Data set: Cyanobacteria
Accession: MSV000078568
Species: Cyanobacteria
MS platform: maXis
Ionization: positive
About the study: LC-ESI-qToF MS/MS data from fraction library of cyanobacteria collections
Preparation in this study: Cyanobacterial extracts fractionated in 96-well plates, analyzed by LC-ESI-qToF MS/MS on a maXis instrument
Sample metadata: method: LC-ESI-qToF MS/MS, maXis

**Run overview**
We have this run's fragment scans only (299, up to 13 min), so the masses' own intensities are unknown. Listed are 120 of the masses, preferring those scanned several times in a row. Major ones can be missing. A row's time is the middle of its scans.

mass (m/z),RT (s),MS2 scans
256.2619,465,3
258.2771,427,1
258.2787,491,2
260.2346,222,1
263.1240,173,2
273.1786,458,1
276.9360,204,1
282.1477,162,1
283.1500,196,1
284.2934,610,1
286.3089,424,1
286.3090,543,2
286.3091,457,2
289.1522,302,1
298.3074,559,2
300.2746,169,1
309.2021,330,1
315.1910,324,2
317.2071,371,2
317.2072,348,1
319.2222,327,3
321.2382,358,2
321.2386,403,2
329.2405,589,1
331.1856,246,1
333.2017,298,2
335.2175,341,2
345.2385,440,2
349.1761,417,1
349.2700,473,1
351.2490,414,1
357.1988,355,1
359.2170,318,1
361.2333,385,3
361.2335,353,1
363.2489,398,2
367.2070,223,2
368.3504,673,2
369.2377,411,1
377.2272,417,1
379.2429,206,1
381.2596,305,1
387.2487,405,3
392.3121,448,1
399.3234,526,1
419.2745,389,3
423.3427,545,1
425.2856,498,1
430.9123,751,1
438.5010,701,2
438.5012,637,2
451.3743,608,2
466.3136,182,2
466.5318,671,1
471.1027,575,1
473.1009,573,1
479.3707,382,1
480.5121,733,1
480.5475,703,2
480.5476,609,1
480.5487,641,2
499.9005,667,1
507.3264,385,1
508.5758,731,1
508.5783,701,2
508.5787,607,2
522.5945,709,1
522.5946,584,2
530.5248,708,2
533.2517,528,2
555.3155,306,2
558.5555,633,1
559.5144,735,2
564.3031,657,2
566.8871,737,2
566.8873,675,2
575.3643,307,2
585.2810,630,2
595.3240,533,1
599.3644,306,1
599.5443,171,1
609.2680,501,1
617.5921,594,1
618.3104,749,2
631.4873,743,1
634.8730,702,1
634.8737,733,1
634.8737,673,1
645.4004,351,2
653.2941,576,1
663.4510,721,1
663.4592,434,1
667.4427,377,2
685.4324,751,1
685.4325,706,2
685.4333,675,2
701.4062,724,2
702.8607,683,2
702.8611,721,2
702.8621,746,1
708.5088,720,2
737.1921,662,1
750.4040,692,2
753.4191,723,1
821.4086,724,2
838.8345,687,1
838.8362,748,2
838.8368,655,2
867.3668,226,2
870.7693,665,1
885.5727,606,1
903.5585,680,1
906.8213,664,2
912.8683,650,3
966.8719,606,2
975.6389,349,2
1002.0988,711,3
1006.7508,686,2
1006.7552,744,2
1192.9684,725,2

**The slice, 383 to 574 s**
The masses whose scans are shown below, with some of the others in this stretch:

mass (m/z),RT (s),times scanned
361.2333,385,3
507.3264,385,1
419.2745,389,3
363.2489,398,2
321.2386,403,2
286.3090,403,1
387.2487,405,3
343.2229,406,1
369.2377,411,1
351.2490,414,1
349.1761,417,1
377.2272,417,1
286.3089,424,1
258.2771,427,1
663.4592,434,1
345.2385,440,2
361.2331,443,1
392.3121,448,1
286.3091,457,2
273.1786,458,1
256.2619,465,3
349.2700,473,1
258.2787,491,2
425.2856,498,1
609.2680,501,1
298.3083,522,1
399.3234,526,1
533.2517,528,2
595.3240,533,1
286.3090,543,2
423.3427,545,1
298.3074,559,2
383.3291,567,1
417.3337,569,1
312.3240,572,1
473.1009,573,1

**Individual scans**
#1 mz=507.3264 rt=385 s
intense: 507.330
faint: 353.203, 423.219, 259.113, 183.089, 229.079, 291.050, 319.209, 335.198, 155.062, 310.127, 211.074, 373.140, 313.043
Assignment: Ion formula probably C27H48NaO7+. Another ion of the same compound would help confirm this.

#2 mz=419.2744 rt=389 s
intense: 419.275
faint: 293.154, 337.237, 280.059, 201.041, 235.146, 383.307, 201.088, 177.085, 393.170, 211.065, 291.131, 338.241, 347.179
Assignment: Ion formula probably C23H40NaO5+. Another ion of the same compound would help confirm this.

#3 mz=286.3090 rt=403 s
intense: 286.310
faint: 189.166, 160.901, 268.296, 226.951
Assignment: Ion formula probably C18H40NO+. A better scan would help confirm this.

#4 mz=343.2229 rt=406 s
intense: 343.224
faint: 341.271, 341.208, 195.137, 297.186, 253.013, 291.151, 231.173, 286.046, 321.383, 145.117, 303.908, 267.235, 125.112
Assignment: Ion formula probably C20H32NaO3+. Another ion of the same compound would help confirm this.

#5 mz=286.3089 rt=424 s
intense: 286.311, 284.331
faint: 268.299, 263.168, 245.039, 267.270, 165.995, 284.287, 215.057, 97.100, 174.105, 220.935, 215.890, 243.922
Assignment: The ion is C18H40NO+. A better scan would help confirm this.

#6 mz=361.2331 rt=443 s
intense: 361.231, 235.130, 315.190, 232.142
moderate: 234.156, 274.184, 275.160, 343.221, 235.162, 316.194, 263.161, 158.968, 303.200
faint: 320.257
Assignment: Ion formula probably C20H34NaO4+. A better scan would help confirm this.
Assigned peaks:
  361.231: C20H34NaO4+ (precursor)
  343.221: C20H32NaO3+ loss of H2O
  315.190: C18H28NaO3+ loss of C2H6O
  275.160: C15H24NaO3+ loss of C5H10O
  235.130: C12H20NaO3+

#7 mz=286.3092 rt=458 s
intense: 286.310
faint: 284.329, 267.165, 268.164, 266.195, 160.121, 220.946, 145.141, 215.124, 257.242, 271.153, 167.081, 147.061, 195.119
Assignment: Ion formula probably C18H40NO+. A better scan would help confirm this.

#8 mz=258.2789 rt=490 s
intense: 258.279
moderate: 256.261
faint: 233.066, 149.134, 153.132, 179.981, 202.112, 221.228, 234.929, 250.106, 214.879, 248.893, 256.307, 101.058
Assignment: Ion formula probably C16H36NO+. A better scan would help confirm this.

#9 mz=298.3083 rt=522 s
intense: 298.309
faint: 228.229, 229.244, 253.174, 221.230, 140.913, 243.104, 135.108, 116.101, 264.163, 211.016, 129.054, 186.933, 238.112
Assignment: The ion is C19H40NO+. A better scan would help confirm this.

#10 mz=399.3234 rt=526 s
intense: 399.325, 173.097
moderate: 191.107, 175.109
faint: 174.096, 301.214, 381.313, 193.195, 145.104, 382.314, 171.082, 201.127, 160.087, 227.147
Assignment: Ion formula probably C27H43O2+.
Assigned peaks:
  399.325: C27H43O2+ (precursor)
  381.313: C27H41O+ loss of H2O
  301.214: C20H29O2+ loss of C7H14
  201.127: C14H17O+
  193.195: C14H25+
  191.107: C12H15O2+
  173.097: C12H13O+
  171.082: C12H11O+

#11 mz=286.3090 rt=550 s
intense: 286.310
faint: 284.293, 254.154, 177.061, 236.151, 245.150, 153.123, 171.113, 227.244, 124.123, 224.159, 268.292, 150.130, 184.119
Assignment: The ion is C18H40NO+. A better scan would help confirm this.

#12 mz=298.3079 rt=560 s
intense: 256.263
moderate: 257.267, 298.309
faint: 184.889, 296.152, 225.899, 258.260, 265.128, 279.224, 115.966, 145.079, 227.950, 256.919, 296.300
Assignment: Likely formula C19H39NO ([M+H]+, ion C19H40NO+). A better scan would help confirm this.
Assigned peaks:
  298.309: C19H40NO+ (precursor)
  256.263: C16H34NO+ loss of C3H6

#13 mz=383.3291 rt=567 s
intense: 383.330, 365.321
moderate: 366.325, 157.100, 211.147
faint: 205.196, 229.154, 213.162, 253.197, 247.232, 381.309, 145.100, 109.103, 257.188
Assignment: Ion formula probably C27H43O+.
Assigned peaks:
  383.330: C27H43O+ (precursor)
  365.321: C27H41+ loss of H2O
  257.188: C18H25O+
  253.197: C19H25+
  213.162: C16H21+
  211.147: C16H19+
  205.196: C15H25+
  157.100: C12H13+
  145.100: C11H13+
  109.103: C8H13+

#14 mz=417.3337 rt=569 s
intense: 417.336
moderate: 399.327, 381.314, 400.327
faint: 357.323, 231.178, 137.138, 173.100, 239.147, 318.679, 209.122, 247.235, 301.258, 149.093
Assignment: Ion formula probably C27H45O3+.

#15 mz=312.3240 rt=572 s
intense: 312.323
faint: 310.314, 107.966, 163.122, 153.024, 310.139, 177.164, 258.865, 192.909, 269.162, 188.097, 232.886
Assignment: Ion formula probably C20H42NO+. A better scan would help confirm this.

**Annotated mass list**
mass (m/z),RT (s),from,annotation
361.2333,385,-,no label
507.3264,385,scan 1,tentatively C27H48NaO7+
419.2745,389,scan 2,tentatively C23H40NaO5+
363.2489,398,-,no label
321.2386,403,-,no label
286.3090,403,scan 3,tentatively C18H40NO+
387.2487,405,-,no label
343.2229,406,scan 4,tentatively C20H32NaO3+
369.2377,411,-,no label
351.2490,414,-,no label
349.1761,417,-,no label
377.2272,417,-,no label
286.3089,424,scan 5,probably C18H40NO+
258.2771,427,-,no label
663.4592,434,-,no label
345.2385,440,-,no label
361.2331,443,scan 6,tentatively C20H34NaO4+
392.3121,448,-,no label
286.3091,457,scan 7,tentatively C18H40NO+
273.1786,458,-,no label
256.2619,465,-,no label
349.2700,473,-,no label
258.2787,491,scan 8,tentatively C16H36NO+
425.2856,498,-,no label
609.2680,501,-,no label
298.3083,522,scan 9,probably C19H40NO+
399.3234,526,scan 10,tentatively C27H43O2+
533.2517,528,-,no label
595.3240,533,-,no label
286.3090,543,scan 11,probably C18H40NO+
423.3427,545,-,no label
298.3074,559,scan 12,probably C19H39NO [M+H]+
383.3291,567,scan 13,tentatively C27H43O+
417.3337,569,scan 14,tentatively C27H45O3+
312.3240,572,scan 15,tentatively C20H42NO+
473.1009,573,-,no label